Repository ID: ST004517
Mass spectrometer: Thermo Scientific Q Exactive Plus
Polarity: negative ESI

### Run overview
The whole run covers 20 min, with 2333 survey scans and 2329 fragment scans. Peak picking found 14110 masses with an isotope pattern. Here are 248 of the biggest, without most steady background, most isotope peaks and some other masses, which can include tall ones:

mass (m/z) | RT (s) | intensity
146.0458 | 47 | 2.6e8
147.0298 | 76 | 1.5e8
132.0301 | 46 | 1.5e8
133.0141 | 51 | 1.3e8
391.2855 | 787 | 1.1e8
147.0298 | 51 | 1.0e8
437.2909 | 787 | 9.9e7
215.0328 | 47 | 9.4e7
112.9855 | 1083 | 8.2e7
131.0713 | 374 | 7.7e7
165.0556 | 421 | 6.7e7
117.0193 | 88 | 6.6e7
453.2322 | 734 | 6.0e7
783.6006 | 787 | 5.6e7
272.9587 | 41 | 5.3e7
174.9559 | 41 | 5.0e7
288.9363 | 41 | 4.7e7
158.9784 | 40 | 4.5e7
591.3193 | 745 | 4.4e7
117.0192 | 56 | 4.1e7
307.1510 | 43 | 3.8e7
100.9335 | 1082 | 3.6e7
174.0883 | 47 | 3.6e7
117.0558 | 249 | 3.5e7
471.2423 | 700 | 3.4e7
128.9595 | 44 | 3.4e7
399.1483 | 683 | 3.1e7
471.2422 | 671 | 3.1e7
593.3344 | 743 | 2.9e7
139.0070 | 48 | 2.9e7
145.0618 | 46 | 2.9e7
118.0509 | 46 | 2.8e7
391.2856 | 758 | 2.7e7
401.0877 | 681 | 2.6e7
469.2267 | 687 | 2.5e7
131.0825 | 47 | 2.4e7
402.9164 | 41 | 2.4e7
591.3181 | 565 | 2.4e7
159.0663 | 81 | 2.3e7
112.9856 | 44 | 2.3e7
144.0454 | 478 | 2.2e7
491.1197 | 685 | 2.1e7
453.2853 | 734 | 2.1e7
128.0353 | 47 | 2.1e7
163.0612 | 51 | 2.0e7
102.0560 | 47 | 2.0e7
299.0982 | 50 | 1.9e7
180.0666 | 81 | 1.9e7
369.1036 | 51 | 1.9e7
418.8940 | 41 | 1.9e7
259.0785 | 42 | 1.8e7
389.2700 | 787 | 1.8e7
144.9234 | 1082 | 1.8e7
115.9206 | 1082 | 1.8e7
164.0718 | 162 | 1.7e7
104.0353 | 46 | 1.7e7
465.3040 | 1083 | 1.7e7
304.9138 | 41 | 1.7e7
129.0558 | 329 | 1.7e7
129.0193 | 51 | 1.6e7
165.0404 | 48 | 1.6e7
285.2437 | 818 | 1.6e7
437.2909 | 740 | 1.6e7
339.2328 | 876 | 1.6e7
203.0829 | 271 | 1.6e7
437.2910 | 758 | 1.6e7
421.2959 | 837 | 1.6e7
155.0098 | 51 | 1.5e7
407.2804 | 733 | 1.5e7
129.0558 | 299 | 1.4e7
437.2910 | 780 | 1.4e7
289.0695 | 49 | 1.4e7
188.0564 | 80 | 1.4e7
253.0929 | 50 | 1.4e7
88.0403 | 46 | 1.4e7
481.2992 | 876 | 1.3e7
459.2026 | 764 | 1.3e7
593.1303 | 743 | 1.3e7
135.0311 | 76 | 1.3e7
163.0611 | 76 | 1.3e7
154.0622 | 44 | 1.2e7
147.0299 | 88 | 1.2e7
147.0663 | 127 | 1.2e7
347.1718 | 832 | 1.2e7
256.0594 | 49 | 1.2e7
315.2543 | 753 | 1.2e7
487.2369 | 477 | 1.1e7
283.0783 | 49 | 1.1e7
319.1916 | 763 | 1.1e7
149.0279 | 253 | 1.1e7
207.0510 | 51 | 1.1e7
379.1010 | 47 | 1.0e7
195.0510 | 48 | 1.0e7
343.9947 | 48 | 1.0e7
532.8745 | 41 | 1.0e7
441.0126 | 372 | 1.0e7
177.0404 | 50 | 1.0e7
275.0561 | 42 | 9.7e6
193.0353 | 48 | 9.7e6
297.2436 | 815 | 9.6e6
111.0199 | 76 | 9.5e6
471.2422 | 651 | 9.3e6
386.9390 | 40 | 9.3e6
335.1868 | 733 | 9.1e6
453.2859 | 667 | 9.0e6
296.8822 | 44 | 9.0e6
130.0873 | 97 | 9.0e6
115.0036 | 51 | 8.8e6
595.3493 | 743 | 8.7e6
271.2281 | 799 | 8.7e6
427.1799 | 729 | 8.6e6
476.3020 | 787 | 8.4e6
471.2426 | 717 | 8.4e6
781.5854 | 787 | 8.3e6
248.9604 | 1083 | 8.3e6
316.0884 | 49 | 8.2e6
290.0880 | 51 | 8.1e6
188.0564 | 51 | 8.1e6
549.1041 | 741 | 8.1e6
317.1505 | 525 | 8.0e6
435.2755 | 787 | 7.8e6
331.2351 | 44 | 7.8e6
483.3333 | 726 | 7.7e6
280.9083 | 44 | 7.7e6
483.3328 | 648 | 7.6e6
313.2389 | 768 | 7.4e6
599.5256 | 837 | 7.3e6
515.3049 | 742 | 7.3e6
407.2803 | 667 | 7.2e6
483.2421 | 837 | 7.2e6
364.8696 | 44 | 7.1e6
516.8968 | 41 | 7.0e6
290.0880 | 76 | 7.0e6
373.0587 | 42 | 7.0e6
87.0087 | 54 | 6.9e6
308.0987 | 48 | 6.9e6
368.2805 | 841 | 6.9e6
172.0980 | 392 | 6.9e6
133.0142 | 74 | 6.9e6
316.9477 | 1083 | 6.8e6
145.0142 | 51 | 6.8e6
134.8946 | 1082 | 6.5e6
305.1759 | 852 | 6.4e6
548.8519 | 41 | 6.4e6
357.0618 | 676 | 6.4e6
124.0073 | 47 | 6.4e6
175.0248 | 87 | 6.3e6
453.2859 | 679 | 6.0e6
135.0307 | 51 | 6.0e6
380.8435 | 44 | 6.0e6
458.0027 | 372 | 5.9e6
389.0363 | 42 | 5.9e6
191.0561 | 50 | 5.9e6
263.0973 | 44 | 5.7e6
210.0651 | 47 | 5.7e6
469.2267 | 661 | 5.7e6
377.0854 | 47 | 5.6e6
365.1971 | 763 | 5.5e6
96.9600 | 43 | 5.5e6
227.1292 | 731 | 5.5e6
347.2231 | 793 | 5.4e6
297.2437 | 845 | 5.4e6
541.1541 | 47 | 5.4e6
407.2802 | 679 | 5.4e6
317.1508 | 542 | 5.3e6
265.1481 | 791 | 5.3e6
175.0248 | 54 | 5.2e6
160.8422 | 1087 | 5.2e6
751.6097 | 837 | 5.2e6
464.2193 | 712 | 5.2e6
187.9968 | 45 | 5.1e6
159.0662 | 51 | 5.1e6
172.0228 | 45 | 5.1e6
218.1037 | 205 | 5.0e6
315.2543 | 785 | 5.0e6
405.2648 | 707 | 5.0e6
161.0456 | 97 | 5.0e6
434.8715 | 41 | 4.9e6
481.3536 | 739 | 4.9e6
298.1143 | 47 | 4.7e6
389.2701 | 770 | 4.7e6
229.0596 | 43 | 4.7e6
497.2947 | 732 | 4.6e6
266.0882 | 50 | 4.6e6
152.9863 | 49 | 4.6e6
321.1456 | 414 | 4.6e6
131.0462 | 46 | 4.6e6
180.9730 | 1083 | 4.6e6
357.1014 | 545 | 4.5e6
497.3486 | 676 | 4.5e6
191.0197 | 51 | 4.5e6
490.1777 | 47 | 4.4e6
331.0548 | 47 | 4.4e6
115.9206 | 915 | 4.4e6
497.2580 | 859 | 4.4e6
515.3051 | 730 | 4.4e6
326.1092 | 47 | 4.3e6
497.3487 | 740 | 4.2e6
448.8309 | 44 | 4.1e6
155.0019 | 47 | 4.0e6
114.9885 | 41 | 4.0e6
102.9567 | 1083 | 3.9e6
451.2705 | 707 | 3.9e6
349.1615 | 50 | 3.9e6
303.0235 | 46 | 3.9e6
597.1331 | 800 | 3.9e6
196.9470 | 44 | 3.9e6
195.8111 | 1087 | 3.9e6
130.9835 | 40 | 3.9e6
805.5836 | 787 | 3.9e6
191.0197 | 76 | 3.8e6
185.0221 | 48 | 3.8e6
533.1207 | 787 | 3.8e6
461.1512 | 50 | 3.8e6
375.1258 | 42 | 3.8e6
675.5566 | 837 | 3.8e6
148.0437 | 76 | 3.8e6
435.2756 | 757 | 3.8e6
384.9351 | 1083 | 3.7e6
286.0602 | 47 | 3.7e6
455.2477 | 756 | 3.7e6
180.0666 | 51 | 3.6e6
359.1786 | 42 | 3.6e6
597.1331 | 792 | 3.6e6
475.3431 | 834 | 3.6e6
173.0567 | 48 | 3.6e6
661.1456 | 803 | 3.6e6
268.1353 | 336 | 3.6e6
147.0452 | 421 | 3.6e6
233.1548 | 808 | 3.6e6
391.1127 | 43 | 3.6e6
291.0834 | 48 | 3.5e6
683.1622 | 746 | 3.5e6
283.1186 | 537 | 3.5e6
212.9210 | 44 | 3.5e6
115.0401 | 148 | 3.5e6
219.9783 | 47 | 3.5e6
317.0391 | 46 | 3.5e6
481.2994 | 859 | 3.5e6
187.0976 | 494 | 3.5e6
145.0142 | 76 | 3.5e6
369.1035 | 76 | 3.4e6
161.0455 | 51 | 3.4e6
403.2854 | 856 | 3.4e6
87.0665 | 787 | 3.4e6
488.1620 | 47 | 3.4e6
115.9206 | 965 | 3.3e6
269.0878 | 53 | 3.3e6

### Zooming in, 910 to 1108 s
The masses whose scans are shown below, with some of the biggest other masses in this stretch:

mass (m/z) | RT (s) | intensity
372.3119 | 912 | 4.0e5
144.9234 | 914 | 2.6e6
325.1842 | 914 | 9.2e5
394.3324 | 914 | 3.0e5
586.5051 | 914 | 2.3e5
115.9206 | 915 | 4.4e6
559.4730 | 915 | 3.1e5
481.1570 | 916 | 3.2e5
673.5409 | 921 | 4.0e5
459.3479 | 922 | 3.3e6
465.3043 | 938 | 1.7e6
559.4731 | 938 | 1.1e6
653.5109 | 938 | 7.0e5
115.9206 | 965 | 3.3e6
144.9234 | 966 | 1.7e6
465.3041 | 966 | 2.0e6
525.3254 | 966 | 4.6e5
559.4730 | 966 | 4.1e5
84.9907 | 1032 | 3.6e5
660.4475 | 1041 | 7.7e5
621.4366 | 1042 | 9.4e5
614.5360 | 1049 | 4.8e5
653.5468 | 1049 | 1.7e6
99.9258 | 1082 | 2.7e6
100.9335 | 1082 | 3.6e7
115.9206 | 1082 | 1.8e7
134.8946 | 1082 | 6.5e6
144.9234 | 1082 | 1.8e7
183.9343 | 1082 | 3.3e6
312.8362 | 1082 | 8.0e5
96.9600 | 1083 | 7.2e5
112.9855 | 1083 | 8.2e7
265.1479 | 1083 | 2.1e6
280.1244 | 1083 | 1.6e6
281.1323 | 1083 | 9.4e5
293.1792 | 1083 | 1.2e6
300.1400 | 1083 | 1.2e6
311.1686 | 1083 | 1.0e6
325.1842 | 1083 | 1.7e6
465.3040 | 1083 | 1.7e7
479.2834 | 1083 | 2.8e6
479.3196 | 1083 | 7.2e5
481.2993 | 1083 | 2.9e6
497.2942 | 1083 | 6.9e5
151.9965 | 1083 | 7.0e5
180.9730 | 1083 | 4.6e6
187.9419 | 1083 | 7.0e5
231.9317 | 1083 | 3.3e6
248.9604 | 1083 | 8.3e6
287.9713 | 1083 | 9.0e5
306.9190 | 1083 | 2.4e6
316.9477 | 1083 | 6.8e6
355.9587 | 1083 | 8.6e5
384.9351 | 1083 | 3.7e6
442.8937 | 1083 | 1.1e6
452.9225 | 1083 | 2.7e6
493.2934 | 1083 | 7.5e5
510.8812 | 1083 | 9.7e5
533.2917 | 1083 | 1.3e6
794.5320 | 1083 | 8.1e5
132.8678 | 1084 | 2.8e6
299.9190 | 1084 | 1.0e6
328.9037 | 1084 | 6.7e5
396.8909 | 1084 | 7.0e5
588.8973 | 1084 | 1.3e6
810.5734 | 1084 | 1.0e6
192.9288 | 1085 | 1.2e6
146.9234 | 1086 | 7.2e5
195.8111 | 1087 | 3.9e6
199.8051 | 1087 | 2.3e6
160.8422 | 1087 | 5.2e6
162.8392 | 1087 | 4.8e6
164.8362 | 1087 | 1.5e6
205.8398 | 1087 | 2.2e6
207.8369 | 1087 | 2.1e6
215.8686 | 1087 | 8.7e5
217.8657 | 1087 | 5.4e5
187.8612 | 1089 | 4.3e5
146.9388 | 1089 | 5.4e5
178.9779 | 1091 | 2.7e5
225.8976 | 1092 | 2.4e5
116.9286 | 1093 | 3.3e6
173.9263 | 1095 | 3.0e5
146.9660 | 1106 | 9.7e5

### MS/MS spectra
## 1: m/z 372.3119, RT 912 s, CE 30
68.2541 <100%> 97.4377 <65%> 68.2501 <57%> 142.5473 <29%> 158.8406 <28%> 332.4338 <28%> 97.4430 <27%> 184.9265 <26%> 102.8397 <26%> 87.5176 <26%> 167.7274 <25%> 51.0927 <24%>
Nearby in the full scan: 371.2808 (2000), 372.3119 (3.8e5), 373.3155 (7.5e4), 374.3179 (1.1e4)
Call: Ion formula probably C21H42NO4-. This scan alone may not settle the call. Some main peaks are unassigned, so the spectrum may be mixed.

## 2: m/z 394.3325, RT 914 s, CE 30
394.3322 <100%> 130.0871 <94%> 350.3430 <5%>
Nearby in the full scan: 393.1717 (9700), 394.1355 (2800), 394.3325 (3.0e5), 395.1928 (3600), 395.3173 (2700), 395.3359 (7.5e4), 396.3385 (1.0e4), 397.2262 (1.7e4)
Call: Tentatively the lipid FA 18:1 amide of leucine (C24H45NO3, [M-H]-).
Assigned peaks: m/z 130.0871 C6H12NO2-; m/z 350.3430 C23H44NO- (CO2 lost); m/z 394.3322 C24H44NO3- precursor

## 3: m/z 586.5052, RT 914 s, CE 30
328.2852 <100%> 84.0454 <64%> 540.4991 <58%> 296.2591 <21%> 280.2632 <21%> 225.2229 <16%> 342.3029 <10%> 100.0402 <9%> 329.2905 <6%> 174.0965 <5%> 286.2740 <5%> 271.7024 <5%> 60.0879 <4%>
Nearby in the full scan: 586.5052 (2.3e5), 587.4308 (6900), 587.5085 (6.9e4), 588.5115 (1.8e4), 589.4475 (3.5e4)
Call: Ion formula C34H68NO6-; adduct and structure open.
Assigned peaks: m/z 84.0454 C4H6NO-; m/z 100.0402 C4H6NO2-; m/z 225.2229 C15H29O-; m/z 280.2632 C18H34NO-; m/z 286.2740 C17H36NO2-; m/z 296.2591 C18H34NO2-; m/z 328.2852 C19H38NO3-; m/z 540.4991 C33H66NO4- (CH2O2 lost)

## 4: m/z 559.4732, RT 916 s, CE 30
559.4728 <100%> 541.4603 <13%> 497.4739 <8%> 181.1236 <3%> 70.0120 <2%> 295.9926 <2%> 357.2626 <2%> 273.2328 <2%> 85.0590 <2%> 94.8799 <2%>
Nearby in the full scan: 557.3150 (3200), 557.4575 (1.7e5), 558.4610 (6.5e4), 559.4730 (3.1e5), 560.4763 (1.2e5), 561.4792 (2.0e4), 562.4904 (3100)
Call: Ion formula C36H63O4-; adduct and structure open.
Assigned peaks: m/z 181.1236 C11H17O2-; m/z 497.4739 C35H61O- (CH2O3 lost); m/z 541.4603 C36H61O3- (H2O lost); m/z 559.4728 C36H63O4- precursor

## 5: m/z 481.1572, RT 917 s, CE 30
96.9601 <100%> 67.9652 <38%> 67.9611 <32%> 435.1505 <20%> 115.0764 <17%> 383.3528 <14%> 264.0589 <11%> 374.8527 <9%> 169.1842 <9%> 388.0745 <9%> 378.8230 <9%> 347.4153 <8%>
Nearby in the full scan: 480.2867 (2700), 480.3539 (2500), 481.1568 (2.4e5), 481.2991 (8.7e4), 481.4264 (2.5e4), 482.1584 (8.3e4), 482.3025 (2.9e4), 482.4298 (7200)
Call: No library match. No confident formula. Precursor loses CH2O2 to 435.1505.

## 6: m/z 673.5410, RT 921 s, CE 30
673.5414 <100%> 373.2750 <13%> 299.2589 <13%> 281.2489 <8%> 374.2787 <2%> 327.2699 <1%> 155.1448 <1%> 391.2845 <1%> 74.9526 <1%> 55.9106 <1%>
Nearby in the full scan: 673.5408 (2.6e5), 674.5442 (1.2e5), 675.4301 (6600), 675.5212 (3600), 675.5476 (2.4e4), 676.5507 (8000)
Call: Ion formula probably C42H73O6-.
Assigned peaks: m/z 155.1448 C10H19O-; m/z 281.2489 C18H33O2-; m/z 299.2589 C18H35O3-; m/z 327.2699 C23H35O-; m/z 373.2750 C24H37O3-; m/z 391.2845 C24H39O4-; m/z 673.5414 C42H73O6- precursor

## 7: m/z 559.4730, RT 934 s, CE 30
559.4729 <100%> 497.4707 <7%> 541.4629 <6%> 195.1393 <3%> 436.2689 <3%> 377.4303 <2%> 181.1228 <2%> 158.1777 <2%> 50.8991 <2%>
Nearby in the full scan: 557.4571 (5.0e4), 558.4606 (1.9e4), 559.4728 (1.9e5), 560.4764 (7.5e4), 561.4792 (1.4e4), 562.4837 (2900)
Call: Ion formula C36H63O4-; adduct and structure open.
Assigned peaks: m/z 181.1228 C11H17O2-; m/z 195.1393 C12H19O2-; m/z 497.4707 C35H61O- (CH2O3 lost); m/z 541.4629 C36H61O3- (H2O lost); m/z 559.4729 C36H63O4- precursor

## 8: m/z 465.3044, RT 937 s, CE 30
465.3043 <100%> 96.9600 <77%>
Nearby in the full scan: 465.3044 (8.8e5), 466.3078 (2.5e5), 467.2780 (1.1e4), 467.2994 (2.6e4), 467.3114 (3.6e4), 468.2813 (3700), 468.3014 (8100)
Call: Likely cholesterol sulfate, CC(C)CCCC(C)C1CCC2C3CC=C4CC(OS(=O)(=O)O)CCC4(C)C3CCC12C or a close isomer (C27H46O4S, [M-H]-). Likely class: Steroids and steroid derivatives. This scan alone may not settle the call.
Assigned peaks: m/z 96.9600 HO4S-; m/z 465.3043 C27H45O4S- precursor
Chance of each structure for C27H46O4S [M-H]-: cholesterol sulfate, CC(C)CCCC(C)C1CCC2C3CC=C4CC(OS(=O)(=O)O)CCC4(C)C3CCC12C: 37%; CC(CCC(C)(C)C)C1CCC2C3CC=C4CC(OS(=O)(=O)O)CCC4(C)C3CCC12C: 9%; CC(C)CCCC(C)C1CC2C3CC=C4CC(OS(=O)(=O)O)CCC4(C)C3CCC2(C)C1: 6%; 5a-cholest-7-en-3b-ol sulfate, CC(C)CCCC(C)C1CCC2C3=CCC4CC(OS(=O)(=O)O)CCC4(C)C3CCC21C: 4%; not listed: 44%

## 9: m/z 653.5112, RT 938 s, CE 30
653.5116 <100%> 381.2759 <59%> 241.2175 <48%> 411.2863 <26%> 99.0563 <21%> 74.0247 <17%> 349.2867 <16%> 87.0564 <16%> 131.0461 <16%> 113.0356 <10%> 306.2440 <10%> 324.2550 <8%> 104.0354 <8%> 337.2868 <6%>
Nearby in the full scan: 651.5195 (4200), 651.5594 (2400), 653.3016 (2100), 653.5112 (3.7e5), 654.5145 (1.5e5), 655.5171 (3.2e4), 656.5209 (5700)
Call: Ion formula C37H69N2O7-; adduct and structure open.
Assigned peaks: m/z 74.0247 C2H4NO2-; m/z 87.0564 C3H7N2O-; m/z 99.0563 C4H7N2O-; m/z 104.0354 C3H6NO3-; m/z 113.0356 C4H5N2O2-; m/z 131.0461 C4H7N2O3-; m/z 241.2175 C15H29O2-; m/z 306.2440 C19H32NO2-; m/z 324.2550 C19H34NO3-; m/z 337.2868 C20H37N2O2-; m/z 349.2867 C21H37N2O2-; m/z 381.2759 C21H37N2O4-; m/z 411.2863 C22H39N2O5-; m/z 653.5116 C37H69N2O7- precursor

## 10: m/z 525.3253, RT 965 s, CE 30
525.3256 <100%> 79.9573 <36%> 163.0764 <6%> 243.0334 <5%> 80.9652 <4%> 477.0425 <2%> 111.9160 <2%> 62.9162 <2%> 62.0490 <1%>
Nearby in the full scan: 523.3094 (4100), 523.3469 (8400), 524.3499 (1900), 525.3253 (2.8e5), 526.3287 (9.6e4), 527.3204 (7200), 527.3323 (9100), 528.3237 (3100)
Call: C29H49O6S-; most likely C29H50O6S as [M-H]-. No structure assigned. Likely class: Prenol lipids.
Assigned peaks: m/z 80.9652 HO3S-; m/z 163.0764 C10H11O2-; m/z 243.0334 C10H11O5S-; m/z 525.3256 C29H49O6S- precursor
Chance of each structure for C29H50O6S [M-H]-: Cc1c(C)c2c(c(C)c1O)CC(OS(=O)(=O)O)C(C)(CCCC(C)CCCC(C)CCCC(C)C)O2: 6%; Cc1c(C)c2c(c(C)c1OS(=O)(=O)O)CCC(C)(CCCC(C)CCCC(C)CCCC(C)CO)O2 (in silico): 5%; Cc1c(C)c2c(c(C)c1OS(=O)(=O)O)CC(O)C(C)(CCCC(C)CCCC(C)CCCC(C)C)O2 (in silico): 3%; not listed: 86%

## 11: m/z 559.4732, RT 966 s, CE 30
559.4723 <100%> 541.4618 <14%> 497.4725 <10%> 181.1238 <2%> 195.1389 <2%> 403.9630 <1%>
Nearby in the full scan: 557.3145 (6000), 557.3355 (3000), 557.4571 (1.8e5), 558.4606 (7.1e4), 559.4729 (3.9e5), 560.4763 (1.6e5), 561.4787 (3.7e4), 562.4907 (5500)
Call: C36H63O4-; most likely C36H64O4 as [M-H]-. No structure assigned.
Assigned peaks: m/z 181.1238 C11H17O2-; m/z 195.1389 C12H19O2-; m/z 497.4725 C35H61O- (CH2O3 lost); m/z 541.4618 C36H61O3- (H2O lost); m/z 559.4723 C36H63O4- precursor

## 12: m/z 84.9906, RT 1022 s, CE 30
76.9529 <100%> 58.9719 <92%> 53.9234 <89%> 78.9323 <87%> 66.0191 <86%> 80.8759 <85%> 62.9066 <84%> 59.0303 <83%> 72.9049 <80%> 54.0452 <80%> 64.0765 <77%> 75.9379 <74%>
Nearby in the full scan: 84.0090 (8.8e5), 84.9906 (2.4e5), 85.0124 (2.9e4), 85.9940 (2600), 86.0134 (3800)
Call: Reads as inorganic or metal-containing ion.

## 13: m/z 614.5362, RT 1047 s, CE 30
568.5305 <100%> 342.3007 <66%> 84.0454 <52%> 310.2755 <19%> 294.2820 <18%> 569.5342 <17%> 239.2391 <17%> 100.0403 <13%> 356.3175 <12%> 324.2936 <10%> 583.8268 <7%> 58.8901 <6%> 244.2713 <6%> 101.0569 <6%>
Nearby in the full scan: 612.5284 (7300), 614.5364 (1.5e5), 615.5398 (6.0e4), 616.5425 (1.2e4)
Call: Ion formula C36H72NO6-; adduct and structure open. Likely class: Sphingolipids.
Assigned peaks: m/z 84.0454 C4H6NO-; m/z 100.0403 C4H6NO2-; m/z 310.2755 C19H36NO2-; m/z 342.3007 C20H40NO3-; m/z 356.3175 C21H42NO3-; m/z 568.5305 C35H70NO4- (CH2O2 lost)

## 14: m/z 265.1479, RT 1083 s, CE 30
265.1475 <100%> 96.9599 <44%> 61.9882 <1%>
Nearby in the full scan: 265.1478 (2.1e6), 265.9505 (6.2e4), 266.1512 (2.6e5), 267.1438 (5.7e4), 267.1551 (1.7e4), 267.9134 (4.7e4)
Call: Dodecyl sulfate, CCCCCCCCCCCCOS(=O)(=O)O or a close isomer (C12H26O4S, [M-H]-).
Assigned peaks: m/z 96.9599 HO4S-; m/z 265.1475 C12H25O4S- precursor

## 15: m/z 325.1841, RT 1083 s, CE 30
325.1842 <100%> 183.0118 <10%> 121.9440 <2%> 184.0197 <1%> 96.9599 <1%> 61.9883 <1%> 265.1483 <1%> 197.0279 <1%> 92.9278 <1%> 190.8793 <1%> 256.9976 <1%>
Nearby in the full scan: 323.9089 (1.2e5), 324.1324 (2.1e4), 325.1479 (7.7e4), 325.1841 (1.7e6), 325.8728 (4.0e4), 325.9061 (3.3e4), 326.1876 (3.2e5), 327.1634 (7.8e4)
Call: Ion formula C18H29O3S-; adduct and structure open. Likely class: Benzene and substituted derivatives.
Assigned peaks: m/z 183.0118 C8H7O3S-; m/z 184.0197 C8H8O3S-•; m/z 197.0279 C9H9O3S-; m/z 325.1842 C18H29O3S- precursor

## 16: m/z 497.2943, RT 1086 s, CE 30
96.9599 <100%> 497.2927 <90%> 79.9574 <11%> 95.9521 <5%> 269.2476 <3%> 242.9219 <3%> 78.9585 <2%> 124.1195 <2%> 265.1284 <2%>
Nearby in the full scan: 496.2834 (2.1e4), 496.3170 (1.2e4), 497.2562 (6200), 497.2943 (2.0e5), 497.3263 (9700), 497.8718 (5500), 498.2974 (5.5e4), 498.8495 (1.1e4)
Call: C27H45O6S-; most likely C27H46O6S as [M-H]-. No structure assigned. Likely class: Steroids and steroid derivatives.
Assigned peaks: m/z 96.9599 HO4S-; m/z 497.2927 C27H45O6S- precursor
Chance of each structure for C27H46O6S [M-H]-: C=C(C)CCCC(COS(=O)(=O)O)C1CCC2C3CCC4C(O)C(O)CCC4(C)C3CCC12C: 14%; CC(C)C(CCC(C)C1CCC2C3C(O)C=C4CC(O)CCC4(C)C3CCC12C)OS(=O)(=O)O (in silico): 3%; not listed: 83%

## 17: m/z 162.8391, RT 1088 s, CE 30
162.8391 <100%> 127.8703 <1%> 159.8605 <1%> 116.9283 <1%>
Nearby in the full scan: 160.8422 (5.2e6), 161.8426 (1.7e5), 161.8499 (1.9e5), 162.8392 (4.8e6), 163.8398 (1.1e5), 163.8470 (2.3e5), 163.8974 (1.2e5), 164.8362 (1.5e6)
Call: Reads as inorganic or metal-containing ion.

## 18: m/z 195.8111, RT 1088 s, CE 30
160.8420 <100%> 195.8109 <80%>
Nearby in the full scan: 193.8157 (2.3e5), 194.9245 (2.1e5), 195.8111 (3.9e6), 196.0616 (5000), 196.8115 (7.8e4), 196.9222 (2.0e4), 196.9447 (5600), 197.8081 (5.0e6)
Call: Reads as inorganic or metal-containing ion.

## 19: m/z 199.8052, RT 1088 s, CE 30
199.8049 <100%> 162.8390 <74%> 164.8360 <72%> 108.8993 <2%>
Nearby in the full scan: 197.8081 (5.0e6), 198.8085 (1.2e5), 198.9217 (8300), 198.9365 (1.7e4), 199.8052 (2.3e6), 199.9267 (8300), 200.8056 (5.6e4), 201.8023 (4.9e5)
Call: Reads as inorganic or metal-containing ion. This scan alone may not settle the call.

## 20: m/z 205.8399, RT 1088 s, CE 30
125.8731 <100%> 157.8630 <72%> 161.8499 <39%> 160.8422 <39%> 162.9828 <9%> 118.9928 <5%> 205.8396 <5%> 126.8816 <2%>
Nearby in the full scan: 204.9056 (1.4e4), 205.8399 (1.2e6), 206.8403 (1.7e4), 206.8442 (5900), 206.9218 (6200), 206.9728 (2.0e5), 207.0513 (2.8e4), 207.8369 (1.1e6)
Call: Reads as inorganic or metal-containing ion.

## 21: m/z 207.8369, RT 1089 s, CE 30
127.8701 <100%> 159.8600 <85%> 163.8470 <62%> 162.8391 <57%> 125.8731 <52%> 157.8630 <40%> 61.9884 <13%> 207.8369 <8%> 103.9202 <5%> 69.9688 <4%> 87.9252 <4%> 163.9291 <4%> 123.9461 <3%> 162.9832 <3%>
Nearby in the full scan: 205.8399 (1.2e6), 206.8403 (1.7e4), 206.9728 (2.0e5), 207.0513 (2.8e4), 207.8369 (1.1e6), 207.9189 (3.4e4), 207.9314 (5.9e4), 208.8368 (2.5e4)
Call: Reads as inorganic or metal-containing ion.

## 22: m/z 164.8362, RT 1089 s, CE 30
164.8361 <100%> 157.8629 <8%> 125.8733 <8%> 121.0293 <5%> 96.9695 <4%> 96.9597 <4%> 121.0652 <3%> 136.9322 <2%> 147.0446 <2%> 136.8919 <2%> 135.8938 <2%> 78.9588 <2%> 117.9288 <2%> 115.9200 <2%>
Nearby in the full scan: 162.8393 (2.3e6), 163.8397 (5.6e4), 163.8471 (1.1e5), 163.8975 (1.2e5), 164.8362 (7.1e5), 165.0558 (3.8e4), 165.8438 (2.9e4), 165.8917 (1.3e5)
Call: Reads as inorganic or metal-containing ion.

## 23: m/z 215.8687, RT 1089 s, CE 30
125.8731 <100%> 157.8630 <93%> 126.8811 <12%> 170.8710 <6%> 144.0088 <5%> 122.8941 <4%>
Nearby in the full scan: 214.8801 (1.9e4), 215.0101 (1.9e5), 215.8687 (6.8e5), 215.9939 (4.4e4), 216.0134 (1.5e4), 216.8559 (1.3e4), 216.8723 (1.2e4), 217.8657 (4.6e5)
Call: Reads as inorganic or metal-containing ion.

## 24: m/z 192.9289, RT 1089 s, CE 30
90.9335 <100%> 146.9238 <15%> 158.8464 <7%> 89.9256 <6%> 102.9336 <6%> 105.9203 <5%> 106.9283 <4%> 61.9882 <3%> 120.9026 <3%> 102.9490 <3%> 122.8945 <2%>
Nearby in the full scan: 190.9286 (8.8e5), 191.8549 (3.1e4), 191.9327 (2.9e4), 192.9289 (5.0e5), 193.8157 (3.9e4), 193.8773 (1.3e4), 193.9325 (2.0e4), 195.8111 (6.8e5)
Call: Reads as inorganic or metal-containing ion.

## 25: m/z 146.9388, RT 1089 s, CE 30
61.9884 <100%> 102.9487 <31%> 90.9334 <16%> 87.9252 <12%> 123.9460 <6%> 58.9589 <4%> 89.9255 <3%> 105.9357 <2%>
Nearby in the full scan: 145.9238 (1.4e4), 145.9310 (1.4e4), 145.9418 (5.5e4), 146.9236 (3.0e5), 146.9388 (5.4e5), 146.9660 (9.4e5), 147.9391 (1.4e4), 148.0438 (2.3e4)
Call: Reads as inorganic or metal-containing ion. The spectrum may be mixed.

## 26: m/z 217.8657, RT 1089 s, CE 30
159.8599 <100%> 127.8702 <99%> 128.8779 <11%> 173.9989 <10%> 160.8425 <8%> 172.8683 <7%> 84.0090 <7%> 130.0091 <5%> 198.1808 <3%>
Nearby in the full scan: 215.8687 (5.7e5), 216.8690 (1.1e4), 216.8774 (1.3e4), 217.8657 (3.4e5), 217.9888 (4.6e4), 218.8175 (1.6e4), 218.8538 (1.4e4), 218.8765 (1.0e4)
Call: Reads as inorganic or metal-containing ion.

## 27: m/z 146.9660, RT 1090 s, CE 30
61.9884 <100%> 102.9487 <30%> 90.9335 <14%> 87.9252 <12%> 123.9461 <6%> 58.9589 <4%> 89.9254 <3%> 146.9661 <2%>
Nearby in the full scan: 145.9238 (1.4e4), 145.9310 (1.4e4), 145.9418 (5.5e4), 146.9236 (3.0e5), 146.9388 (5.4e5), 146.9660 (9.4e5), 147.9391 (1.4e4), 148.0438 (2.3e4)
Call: Reads as inorganic or metal-containing ion.

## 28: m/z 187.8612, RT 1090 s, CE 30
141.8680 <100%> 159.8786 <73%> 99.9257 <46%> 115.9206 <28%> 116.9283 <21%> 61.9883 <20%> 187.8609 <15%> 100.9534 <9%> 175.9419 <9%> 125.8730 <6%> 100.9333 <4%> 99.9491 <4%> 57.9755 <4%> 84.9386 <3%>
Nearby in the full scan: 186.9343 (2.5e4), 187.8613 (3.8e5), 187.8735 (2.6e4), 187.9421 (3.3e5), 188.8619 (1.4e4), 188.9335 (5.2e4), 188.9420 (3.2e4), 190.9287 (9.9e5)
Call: Reads as inorganic or metal-containing ion. The spectrum may be mixed.

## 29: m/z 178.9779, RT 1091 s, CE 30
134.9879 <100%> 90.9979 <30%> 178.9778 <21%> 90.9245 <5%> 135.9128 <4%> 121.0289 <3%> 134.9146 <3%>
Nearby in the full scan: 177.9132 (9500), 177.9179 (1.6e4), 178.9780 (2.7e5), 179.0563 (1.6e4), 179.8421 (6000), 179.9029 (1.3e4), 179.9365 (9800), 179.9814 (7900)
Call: Reads as inorganic or metal-containing ion. This scan alone may not settle the call.

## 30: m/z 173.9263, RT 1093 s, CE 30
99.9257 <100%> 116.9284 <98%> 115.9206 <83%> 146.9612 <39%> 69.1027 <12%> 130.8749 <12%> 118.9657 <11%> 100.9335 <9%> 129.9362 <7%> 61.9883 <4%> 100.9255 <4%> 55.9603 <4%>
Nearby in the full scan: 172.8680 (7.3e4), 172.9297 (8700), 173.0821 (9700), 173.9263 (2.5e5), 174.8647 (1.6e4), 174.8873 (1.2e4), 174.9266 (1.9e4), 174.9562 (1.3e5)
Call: Reads as inorganic or metal-containing ion.

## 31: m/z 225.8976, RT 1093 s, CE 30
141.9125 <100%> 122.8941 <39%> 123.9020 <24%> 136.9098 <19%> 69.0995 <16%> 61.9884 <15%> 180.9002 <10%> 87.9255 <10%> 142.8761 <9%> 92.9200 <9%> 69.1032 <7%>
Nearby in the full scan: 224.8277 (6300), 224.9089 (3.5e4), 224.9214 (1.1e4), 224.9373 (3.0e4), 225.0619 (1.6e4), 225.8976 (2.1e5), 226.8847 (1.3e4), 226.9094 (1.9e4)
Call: Reads as inorganic or metal-containing ion.

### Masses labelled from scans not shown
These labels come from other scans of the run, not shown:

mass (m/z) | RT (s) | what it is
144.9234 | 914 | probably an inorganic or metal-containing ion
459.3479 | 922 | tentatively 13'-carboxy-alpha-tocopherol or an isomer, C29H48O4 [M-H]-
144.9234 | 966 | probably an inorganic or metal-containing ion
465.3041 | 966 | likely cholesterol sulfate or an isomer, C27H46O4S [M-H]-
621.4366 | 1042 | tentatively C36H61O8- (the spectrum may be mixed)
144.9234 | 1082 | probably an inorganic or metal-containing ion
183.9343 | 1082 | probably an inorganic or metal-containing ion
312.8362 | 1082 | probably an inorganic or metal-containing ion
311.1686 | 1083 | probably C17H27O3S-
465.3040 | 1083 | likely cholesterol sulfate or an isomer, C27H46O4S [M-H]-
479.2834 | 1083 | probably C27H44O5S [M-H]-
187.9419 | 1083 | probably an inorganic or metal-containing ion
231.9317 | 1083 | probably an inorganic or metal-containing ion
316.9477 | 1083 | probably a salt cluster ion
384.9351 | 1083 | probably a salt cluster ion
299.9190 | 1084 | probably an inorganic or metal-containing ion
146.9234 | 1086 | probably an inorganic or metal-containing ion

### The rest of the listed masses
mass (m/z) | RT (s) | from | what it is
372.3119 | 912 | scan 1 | tentatively C21H42NO4- (the spectrum may be mixed)
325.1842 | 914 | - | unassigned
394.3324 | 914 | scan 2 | tentatively FA 18:1 amide of leucine, C24H45NO3 [M-H]-
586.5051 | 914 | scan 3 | C34H68NO6-
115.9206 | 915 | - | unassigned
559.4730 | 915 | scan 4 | C36H63O4-
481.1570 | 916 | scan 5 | unassigned
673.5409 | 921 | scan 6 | tentatively C42H73O6-
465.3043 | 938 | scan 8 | likely cholesterol sulfate or an isomer, C27H46O4S [M-H]-
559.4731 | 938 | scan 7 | C36H63O4-
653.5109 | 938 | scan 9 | C37H69N2O7-
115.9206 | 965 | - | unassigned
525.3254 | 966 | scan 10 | probably C29H50O6S [M-H]-
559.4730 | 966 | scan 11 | probably C36H64O4 [M-H]-
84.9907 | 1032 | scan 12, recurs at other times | probably an inorganic or metal-containing ion (perhaps background, or a peak's tail)
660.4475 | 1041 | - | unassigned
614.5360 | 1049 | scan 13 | C36H72NO6-
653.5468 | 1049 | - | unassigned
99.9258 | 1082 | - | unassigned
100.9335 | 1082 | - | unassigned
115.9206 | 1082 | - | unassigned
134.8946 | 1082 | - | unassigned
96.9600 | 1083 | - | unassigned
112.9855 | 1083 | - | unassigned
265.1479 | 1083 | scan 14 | Dodecyl sulfate or an isomer, C12H26O4S [M-H]-, usually a lab contaminant
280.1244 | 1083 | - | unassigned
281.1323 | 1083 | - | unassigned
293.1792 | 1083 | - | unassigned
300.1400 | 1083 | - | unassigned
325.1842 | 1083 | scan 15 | C18H29O3S-
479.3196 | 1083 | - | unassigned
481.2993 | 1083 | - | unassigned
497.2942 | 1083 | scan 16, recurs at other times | probably C27H46O6S [M-H]- (perhaps background, or a peak's tail)
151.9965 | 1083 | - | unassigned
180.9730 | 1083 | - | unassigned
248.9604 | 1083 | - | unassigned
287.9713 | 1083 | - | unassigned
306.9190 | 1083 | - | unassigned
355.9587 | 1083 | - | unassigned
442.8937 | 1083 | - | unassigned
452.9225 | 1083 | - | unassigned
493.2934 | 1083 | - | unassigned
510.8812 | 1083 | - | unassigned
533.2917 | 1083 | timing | probably [M-H+HCOONa]- of the molecule that gives 465.3040 (likely cholesterol sulfate or an isomer)
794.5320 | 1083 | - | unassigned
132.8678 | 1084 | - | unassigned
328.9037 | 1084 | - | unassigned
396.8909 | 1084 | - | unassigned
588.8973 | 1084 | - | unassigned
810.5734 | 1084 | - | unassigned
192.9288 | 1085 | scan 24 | probably an inorganic or metal-containing ion
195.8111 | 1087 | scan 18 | probably an inorganic or metal-containing ion
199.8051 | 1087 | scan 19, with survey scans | probably an isotope peak of 197.8081
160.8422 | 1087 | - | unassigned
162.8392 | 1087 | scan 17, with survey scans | probably an isotope peak of 160.8422
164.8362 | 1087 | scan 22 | probably an inorganic or metal-containing ion
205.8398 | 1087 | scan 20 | probably an inorganic or metal-containing ion
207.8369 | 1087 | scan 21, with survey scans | probably an isotope peak of 205.8398
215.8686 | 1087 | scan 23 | probably an inorganic or metal-containing ion
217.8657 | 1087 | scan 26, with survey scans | probably an isotope peak of 215.8686
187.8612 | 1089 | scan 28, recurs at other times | probably an inorganic or metal-containing ion (perhaps background, or a peak's tail)
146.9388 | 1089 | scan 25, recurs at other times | probably an inorganic or metal-containing ion (perhaps background, or a peak's tail)
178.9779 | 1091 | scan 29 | probably an inorganic or metal-containing ion
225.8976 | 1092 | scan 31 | probably an inorganic or metal-containing ion
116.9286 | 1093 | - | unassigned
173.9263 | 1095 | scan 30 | probably an inorganic or metal-containing ion
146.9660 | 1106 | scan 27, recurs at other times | probably an inorganic or metal-containing ion (perhaps background, or a peak's tail)

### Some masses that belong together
- At 1083 s, 2 masses probably come from one molecule, likely cholesterol sulfate or an isomer (C27H46O4S): 465.3040 [M-H]- and 533.2917 [M-H+HCOONa]-.